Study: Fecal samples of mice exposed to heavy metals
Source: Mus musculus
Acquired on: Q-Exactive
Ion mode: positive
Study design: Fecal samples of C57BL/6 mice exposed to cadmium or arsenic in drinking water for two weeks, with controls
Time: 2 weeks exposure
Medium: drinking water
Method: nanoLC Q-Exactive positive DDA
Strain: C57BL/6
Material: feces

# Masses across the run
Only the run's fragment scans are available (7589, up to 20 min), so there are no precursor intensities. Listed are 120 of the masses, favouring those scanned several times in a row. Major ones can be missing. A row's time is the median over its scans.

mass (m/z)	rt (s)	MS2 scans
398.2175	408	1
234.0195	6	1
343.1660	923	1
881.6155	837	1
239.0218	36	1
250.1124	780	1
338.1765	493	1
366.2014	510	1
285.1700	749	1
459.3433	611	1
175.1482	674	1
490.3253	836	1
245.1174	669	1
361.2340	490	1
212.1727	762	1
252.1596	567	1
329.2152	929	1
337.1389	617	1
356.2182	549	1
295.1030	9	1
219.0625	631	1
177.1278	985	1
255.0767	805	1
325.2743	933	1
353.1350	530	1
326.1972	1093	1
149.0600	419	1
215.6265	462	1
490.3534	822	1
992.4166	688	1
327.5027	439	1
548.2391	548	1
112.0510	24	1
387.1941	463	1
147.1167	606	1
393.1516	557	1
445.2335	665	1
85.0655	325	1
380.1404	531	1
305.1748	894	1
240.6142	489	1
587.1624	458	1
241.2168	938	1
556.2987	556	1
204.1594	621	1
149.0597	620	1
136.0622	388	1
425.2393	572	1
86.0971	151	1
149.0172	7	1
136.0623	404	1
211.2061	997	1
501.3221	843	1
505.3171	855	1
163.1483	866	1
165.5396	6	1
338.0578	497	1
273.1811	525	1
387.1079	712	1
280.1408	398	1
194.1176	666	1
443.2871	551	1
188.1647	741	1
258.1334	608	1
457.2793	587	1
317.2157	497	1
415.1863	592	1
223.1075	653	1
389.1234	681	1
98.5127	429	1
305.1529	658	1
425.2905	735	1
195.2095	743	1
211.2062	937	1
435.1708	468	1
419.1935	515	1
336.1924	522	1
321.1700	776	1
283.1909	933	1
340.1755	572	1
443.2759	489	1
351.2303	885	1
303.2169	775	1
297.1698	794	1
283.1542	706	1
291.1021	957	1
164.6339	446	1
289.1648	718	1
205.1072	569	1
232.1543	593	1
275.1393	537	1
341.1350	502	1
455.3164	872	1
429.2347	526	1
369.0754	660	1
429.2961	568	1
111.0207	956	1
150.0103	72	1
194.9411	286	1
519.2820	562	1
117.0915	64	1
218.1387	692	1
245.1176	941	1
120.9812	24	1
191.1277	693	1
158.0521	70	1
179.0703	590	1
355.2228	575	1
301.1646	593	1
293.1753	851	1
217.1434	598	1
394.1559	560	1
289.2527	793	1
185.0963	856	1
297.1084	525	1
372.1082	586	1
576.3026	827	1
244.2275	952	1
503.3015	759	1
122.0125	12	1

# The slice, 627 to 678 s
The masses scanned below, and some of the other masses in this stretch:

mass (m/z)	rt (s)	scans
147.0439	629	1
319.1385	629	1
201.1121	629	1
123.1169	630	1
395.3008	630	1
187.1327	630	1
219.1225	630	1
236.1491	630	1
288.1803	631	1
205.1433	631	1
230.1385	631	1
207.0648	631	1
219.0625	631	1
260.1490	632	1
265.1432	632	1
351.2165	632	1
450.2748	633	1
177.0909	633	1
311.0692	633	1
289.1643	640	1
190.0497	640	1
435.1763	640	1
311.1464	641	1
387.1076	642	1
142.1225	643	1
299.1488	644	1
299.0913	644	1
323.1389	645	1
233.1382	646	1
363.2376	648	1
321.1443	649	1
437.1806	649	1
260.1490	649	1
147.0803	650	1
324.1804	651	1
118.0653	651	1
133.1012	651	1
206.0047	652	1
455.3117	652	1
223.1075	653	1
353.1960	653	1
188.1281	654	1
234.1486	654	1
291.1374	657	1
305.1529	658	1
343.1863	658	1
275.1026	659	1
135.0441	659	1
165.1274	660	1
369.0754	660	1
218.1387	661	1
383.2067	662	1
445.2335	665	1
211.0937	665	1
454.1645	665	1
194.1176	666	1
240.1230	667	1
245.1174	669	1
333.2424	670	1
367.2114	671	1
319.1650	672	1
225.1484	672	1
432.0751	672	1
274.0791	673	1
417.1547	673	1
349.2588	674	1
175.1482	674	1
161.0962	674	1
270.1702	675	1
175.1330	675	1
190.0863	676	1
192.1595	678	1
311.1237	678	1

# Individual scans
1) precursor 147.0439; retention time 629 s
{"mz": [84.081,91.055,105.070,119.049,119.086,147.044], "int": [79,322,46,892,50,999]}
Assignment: The ion is C9H7O2+. Possibly formed in the source.
Peak assignments: 91.055 = C7H7+; 119.049 = C8H7O+; 147.044 = C9H7O2+ precursor

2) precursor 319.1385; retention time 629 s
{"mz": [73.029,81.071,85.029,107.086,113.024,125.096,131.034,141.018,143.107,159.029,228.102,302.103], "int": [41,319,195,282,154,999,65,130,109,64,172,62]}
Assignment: The ion is C14H23O8+.
Peak assignments: 73.029 = C3H5O2+; 81.071 = C6H9+; 85.029 = C4H5O2+; 107.086 = C8H11+; 113.024 = C5H5O3+; 125.096 = C8H13O+; 131.034 = C5H7O4+; 141.018 = C6H5O4+; 143.107 = C8H15O2+; 159.029 = C6H7O5+

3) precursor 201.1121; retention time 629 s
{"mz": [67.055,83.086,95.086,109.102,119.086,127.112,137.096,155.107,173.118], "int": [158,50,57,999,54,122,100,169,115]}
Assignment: The ion is C10H17O4+. Possibly formed in the source.
Peak assignments: 67.055 = C5H7+; 83.086 = C6H11+; 95.086 = C7H11+; 109.102 = C8H13+; 119.086 = C9H11+; 127.112 = C8H15O+; 137.096 = C9H13O+; 155.107 = C9H15O2+; 173.118 = C9H17O3+

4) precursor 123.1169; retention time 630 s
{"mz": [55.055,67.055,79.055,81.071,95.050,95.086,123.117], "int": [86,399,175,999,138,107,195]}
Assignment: The ion is C9H15+.
Peak assignments: 55.055 = C4H7+; 67.055 = C5H7+; 79.055 = C6H7+; 81.071 = C6H9+; 95.086 = C7H11+; 123.117 = C9H15+ precursor

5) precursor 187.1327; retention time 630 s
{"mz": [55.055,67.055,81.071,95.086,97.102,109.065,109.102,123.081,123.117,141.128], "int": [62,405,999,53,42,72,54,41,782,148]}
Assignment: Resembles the [M+H]+ spectrum of 3-hydroxy-8-undecenoic acid (CCC=CCCCCC(O)CC(=O)O, m/z 201.1485); the precursor differs by -CH2. So [M+H]+ of C10H18O3. Reads as one CH2 fewer (demethylated form or lower homolog). The link is tentative.
Peak assignments: 55.055 = C4H7+; 67.055 = C5H7+; 81.071 = C6H9+; 95.086 = C7H11+; 97.102 = C7H13+; 109.065 = C7H9O+; 109.102 = C8H13+; 123.081 = C8H11O+; 123.117 = C9H15+; 141.128 = C9H17O+

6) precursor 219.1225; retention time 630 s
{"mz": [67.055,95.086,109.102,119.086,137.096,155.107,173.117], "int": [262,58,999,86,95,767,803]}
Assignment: Ion C10H19O5+, likely [M+H]+ of C10H18O5; structure open.
Candidates for C10H18O5 [M+H]+, with the chance of each: 2-Hydroxydecanedioic acid, O=C(O)CCCCCCCC(O)C(=O)O: 44%; not listed: 56%
Peak assignments: 67.055 = C5H7+; 95.086 = C7H11+; 109.102 = C8H13+; 119.086 = C9H11+; 137.096 = C9H13O+; 155.107 = C9H15O2+; 173.117 = C9H17O3+

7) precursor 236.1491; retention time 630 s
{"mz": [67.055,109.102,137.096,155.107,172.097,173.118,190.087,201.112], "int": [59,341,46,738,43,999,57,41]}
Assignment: Comes out with scan 6, and together they fit one molecule, C10H18O5, as [M+H]+ there and [M+NH4]+ here. Tentatively 2-Hydroxydecanedioic acid, O=C(O)CCCCCCCC(O)C(=O)O (C10H18O5, [M+NH4]+).
Candidates for C10H18O5 [M+NH4]+, with the chance of each: 2-Hydroxydecanedioic acid, O=C(O)CCCCCCCC(O)C(=O)O: 53%; not listed: 47%
Peak assignments: 67.055 = C5H7+; 109.102 = C8H13+; 137.096 = C9H13O+; 155.107 = C9H15O2+; 172.097 = C8H14NO3+; 173.118 = C9H17O3+; 201.112 = C10H17O4+

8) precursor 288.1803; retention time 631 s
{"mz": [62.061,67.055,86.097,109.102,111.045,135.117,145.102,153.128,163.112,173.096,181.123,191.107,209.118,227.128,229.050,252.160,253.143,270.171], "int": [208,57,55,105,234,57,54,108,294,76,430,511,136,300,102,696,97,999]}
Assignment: Ion C14H26NO5+, likely [M+H]+ of C14H25NO5; structure open.
Candidates for C14H25NO5 [M+H]+, with the chance of each: O=C(O)CCCCCCCC(=O)CCC(=O)NCCO: 31%; not listed: 69%
Peak assignments: 62.061 = C2H8NO+; 67.055 = C5H7+; 86.097 = C5H12N+; 109.102 = C8H13+; 111.045 = C6H7O2+; 135.117 = C10H15+; 145.102 = C11H13+; 153.128 = C10H17O+; 163.112 = C11H15O+; 173.096 = C12H13O+; 181.123 = C11H17O2+; 191.107 = C12H15O2+; 209.118 = C12H17O3+; 227.128 = C12H19O4+; 252.160 = C14H22NO3+; 270.171 = C14H24NO4+

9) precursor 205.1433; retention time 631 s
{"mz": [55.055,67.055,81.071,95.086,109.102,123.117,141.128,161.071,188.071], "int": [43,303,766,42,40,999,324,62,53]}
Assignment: Ion C10H21O4+, likely [M+H]+ of C10H20O4; structure open.
Candidates for C10H20O4 [M+H]+, with the chance of each: 2,10-dihydroxydecanoic acid, O=C(O)C(O)CCCCCCCCO: 16%; not listed: 84%
Peak assignments: 55.055 = C4H7+; 67.055 = C5H7+; 81.071 = C6H9+; 95.086 = C7H11+; 109.102 = C8H13+; 123.117 = C9H15+; 141.128 = C9H17O+

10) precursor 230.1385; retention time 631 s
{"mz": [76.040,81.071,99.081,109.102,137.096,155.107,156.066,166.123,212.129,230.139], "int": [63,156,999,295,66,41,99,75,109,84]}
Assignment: The ion is C11H20NO4+. Likely class: Carboxylic acids and derivatives.
Peak assignments: 76.040 = C2H6NO2+; 81.071 = C6H9+; 99.081 = C6H11O+; 109.102 = C8H13+; 137.096 = C9H13O+; 155.107 = C9H15O2+; 156.066 = C7H10NO3+; 166.123 = C10H16NO+; 212.129 = C11H18NO3+; 230.139 = C11H20NO4+ precursor

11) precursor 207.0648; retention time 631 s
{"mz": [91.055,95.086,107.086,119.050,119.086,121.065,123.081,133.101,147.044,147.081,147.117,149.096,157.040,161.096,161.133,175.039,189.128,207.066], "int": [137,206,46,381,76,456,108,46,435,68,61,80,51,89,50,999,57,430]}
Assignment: The ion is C11H11O4+. Likely class: Cinnamic acids and derivatives.
Peak assignments: 91.055 = C7H7+; 107.086 = C8H11+; 119.050 = C8H7O+; 119.086 = C9H11+; 121.065 = C8H9O+; 123.081 = C8H11O+; 147.044 = C9H7O2+; 175.039 = C10H7O3+; 207.066 = C11H11O4+ precursor

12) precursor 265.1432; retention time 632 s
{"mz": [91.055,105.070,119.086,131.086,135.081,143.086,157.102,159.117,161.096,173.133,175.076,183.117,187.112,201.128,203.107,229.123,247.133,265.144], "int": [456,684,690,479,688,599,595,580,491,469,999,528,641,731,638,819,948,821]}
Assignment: The ion is C15H21O4+.
Candidates for C15H20O4 [M+H]+, with the chance of each: Burrodin, C=C1C(=O)OC2CC(C)C3C(O)CC(=O)C3(C)CC12: 18%; not listed: 82%
Peak assignments: 91.055 = C7H7+; 105.070 = C8H9+; 119.086 = C9H11+; 131.086 = C10H11+; 135.081 = C9H11O+; 143.086 = C11H11+; 157.102 = C12H13+; 159.117 = C12H15+; 161.096 = C11H13O+; 173.133 = C13H17+; 175.076 = C11H11O2+; 183.117 = C14H15+; 187.112 = C13H15O+; 201.128 = C14H17O+; 203.107 = C13H15O2+; 229.123 = C15H17O2+; 247.133 = C15H19O3+; 265.144 = C15H21O4+ precursor

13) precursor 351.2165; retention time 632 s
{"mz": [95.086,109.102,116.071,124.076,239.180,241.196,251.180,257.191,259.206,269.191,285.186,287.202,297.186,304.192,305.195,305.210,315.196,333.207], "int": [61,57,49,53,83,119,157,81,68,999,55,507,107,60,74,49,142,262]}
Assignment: The ion is C20H31O5+. Likely class: Prenol lipids.
Peak assignments: 95.086 = C7H11+; 109.102 = C8H13+; 239.180 = C18H23+; 241.196 = C18H25+; 251.180 = C19H23+; 257.191 = C18H25O+; 259.206 = C18H27O+; 269.191 = C19H25O+; 285.186 = C19H25O2+; 287.202 = C19H27O2+; 297.186 = C20H25O2+; 315.196 = C20H27O3+; 333.207 = C20H29O4+

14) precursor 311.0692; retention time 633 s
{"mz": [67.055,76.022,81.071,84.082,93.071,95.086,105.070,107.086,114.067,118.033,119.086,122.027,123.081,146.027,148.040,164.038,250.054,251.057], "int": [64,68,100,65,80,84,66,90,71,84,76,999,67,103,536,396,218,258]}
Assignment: By mass alone: 119.086 C9H11+, 107.086 C8H11+, 105.070 C8H9+, 95.086 C7H11+, 93.071 C7H9+, 84.082 C5H10N+, 81.071 C6H9+, 67.055 C5H7+. Tentative formulas, best first: C13H15N2O5S+, score 0.46.

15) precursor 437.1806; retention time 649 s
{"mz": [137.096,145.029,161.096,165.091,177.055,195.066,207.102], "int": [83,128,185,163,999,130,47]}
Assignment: Tentative composition C22H29O9+.
Candidates for C22H28O9 [M+H]+, with the chance of each: COc1cc(C=CC(=O)OC2C(O)OC(C3CCCC3)C(O)C2OC(C)=O)ccc1O: 16%; not listed: 84%
Peak assignments: 137.096 = C9H13O+; 145.029 = C9H5O2+; 161.096 = C11H13O+; 165.091 = C10H13O2+; 177.055 = C10H9O3+; 195.066 = C10H11O4+; 207.102 = C12H15O3+

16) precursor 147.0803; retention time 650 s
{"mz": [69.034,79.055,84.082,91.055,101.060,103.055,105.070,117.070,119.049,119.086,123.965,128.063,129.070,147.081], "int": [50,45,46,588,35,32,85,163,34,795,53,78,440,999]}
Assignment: The ion is C10H11O+. Likely class: Benzene and substituted derivatives.
Peak assignments: 69.034 = C4H5O+; 79.055 = C6H7+; 91.055 = C7H7+; 103.055 = C8H7+; 105.070 = C8H9+; 117.070 = C9H9+; 119.049 = C8H7O+; 119.086 = C9H11+; 129.070 = C10H9+; 147.081 = C10H11O+ precursor

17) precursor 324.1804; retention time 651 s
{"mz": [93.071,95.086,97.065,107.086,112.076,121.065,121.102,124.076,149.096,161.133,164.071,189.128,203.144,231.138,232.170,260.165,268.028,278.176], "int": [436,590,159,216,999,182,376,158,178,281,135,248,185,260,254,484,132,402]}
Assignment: Ion C17H26NO5+, likely [M+H]+ of C17H25NO5; structure open.
Peak assignments: 93.071 = C7H9+; 95.086 = C7H11+; 97.065 = C6H9O+; 107.086 = C8H11+; 112.076 = C6H10NO+; 121.065 = C8H9O+; 121.102 = C9H13+; 124.076 = C7H10NO+; 149.096 = C10H13O+; 161.133 = C12H17+; 164.071 = C9H10NO2+; 189.128 = C13H17O+; 203.144 = C14H19O+; 231.138 = C15H19O2+; 232.170 = C15H22NO+; 260.165 = C16H22NO2+; 278.176 = C16H24NO3+

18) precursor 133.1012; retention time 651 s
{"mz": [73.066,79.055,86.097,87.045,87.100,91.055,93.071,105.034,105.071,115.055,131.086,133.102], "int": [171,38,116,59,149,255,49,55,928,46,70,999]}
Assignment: Mass differences fit C2H4 to 105.071, C3H6 to 91.055. By mass alone: 131.086 C10H11+, 105.071 C8H9+, 93.071 C7H9+, 91.055 C7H7+.

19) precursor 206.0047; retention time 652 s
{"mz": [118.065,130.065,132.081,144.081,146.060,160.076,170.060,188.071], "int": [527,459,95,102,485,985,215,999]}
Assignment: Not annotated.

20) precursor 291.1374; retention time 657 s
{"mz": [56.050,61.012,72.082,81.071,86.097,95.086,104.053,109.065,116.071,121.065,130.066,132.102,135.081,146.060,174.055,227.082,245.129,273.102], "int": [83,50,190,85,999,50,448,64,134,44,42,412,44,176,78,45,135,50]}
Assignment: Ion C12H23N2O4S+, likely [M+H]+ of C12H22N2O4S; structure open. Likely class: Carboxylic acids and derivatives.
Peak assignments: 56.050 = C3H6N+; 61.012 = C2H5S+; 72.082 = C4H10N+; 81.071 = C6H9+; 86.097 = C5H12N+; 95.086 = C7H11+; 104.053 = C4H10NS+; 109.065 = C7H9O+; 116.071 = C5H10NO2+; 121.065 = C8H9O+; 130.066 = C9H8N+; 132.102 = C6H14NO2+; 135.081 = C9H11O+; 146.060 = C9H8NO+

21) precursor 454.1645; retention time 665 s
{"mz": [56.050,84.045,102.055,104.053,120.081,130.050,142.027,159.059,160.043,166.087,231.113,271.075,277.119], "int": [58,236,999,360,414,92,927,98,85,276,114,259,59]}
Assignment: Ion C20H28N3O7S+, likely [M+H]+ of C20H27N3O7S; structure open. Likely class: Polypeptides.
Candidates for C20H27N3O7S [M+H]+, with the chance of each: CSCCC(NC=O)C(=O)NC(CCC(=O)O)C(=O)NC(Cc1ccccc1)C(=O)O (in silico): 21%; not listed: 79%
Peak assignments: 56.050 = C3H6N+; 84.045 = C4H6NO+; 102.055 = C4H8NO2+; 104.053 = C4H10NS+; 120.081 = C8H10N+; 130.050 = C5H8NO3+; 142.027 = C6H6O4+•; 159.059 = C6H11N2OS+; 160.043 = C6H10NO2S+; 166.087 = C9H12NO2+; 231.113 = C13H15N2O2+; 277.119 = C14H17N2O4+

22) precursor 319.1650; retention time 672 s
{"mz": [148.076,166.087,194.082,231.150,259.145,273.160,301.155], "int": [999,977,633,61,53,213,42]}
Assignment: Ion C17H23N2O4+, likely [M+H]+ of C17H22N2O4; structure open.
Peak assignments: 148.076 = C9H10NO+; 166.087 = C9H12NO2+; 194.082 = C10H12NO3+; 231.150 = C14H19N2O+; 259.145 = C15H19N2O2+; 273.160 = C16H21N2O2+; 301.155 = C17H21N2O3+

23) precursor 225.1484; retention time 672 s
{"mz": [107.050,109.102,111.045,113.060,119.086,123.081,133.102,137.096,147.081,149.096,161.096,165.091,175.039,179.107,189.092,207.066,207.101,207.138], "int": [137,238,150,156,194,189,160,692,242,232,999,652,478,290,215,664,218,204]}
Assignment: Ion C13H21O3+, likely [M+H]+ of C13H20O3; structure open.
Peak assignments: 107.050 = C7H7O+; 109.102 = C8H13+; 111.045 = C6H7O2+; 113.060 = C6H9O2+; 119.086 = C9H11+; 123.081 = C8H11O+; 133.102 = C10H13+; 137.096 = C9H13O+; 147.081 = C10H11O+; 149.096 = C10H13O+; 161.096 = C11H13O+; 165.091 = C10H13O2+; 179.107 = C11H15O2+; 207.138 = C13H19O2+

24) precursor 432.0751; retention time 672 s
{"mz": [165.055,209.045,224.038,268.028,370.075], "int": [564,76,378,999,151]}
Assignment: Tentative formulas, best first: C20H18NO8S+, score 0.86. Under C20H18NO8S+: fragment formulas: 370.075 C19H16NO5S+, 268.028 C11H10NO5S+, 224.038 C10H10NO3S+, 209.045 C10H9O5+, 165.055 C9H9O3+.

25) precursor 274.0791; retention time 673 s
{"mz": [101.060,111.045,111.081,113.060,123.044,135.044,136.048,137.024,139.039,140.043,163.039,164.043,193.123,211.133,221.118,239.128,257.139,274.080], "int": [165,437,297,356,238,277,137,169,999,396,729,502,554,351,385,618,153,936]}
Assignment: By mass alone: 113.060 C6H9O2+, 111.081 C7H11O+, 111.045 C6H7O2+, 101.060 C5H9O2+.

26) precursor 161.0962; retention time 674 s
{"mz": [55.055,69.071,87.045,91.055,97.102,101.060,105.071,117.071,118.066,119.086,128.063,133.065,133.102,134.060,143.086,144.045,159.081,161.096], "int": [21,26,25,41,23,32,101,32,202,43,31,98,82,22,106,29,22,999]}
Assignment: Tentative composition C11H13O+.
Peak assignments: 55.055 = C4H7+; 69.071 = C5H9+; 91.055 = C7H7+; 105.071 = C8H9+; 117.071 = C9H9+; 119.086 = C9H11+; 128.063 = C10H8+•; 133.065 = C9H9O+; 133.102 = C10H13+; 143.086 = C11H11+; 161.096 = C11H13O+ precursor

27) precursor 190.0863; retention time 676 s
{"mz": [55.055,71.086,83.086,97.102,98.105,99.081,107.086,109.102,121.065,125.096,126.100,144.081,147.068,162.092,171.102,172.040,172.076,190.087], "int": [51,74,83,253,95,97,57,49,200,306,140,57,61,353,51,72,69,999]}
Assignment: The ion is C11H12NO2+. A better scan would help confirm this.

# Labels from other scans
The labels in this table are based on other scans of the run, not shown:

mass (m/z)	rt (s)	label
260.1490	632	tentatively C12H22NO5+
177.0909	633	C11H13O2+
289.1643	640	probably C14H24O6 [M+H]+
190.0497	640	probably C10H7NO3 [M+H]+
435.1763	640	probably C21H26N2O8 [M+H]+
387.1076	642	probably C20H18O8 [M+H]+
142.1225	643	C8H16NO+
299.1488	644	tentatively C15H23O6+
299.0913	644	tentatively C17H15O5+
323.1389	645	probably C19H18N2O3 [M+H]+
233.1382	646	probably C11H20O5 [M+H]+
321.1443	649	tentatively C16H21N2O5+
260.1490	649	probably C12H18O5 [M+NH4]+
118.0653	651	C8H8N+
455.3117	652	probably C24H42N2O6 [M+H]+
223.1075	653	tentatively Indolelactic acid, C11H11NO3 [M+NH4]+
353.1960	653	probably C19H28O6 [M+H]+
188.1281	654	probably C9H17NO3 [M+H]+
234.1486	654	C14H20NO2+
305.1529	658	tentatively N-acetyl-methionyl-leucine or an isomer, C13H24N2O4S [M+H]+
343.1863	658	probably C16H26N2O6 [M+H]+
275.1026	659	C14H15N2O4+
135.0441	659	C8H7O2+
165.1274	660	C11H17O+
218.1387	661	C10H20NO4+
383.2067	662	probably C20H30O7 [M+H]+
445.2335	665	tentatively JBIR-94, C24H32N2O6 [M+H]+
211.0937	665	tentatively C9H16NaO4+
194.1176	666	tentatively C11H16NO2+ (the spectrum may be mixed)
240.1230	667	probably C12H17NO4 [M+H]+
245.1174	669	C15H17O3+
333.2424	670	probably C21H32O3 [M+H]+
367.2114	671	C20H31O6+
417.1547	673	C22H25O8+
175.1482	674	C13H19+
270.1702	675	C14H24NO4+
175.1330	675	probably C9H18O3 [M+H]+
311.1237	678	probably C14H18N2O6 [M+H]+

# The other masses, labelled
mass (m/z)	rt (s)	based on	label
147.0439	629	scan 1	C9H7O2+
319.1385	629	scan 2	C14H23O8+
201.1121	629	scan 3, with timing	probably [M+H-H2O]+ of the molecule that gives 236.1491 (tentatively 2-Hydroxydecanedioic acid)
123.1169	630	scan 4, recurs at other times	C9H15+ (perhaps background, or a peak's tail)
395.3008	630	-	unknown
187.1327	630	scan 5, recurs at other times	probably C10H18O3 [M+H]+ (perhaps background, or a peak's tail)
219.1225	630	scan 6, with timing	probably [M+H]+ of the molecule that gives 236.1491 (tentatively 2-Hydroxydecanedioic acid)
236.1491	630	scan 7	tentatively 2-Hydroxydecanedioic acid, C10H18O5 [M+NH4]+
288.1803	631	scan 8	probably C14H25NO5 [M+H]+
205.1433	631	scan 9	probably C10H20O4 [M+H]+
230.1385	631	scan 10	C11H20NO4+
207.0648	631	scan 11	C11H11O4+
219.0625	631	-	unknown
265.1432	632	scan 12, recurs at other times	C15H21O4+ (perhaps background, or a peak's tail)
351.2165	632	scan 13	C20H31O5+
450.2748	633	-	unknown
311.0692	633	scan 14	unknown
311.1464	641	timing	probably [M+Na]+ of the molecule that gives 289.1643 (C14H24O6)
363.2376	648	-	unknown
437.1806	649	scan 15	tentatively C22H29O9+
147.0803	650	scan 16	C10H11O+
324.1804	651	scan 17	probably C17H25NO5 [M+H]+
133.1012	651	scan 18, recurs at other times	unknown (perhaps background, or a peak's tail)
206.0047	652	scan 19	unknown
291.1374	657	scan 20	probably C12H22N2O4S [M+H]+
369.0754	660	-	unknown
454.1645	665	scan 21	probably C20H27N3O7S [M+H]+
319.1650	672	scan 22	probably C17H22N2O4 [M+H]+
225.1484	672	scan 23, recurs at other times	probably C13H20O3 [M+H]+ (perhaps background, or a peak's tail)
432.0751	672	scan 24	unknown
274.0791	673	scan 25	unknown
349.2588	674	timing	probably [2M+H]+ of the molecule that gives 175.1330 (C9H18O3)
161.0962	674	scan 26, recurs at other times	tentatively C11H13O+ (perhaps background, or a peak's tail)
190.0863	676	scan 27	probably C11H12NO2+
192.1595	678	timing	probably [M+NH4]+ of the molecule that gives 175.1330 (C9H18O3)

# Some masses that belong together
- At 630 s, 3 masses probably come from one molecule, tentatively 2-Hydroxydecanedioic acid (C10H18O5): 236.1491 [M+NH4]+, 219.1225 [M+H]+ and 201.1121 [M+H-H2O]+.
- At 640 s, 2 masses probably come from one molecule, C14H24O6: 289.1643 [M+H]+ and 311.1464 [M+Na]+.
- At 675 s, 3 masses probably come from one molecule, C9H18O3: 175.1330 [M+H]+, 192.1595 [M+NH4]+ and 349.2588 [2M+H]+.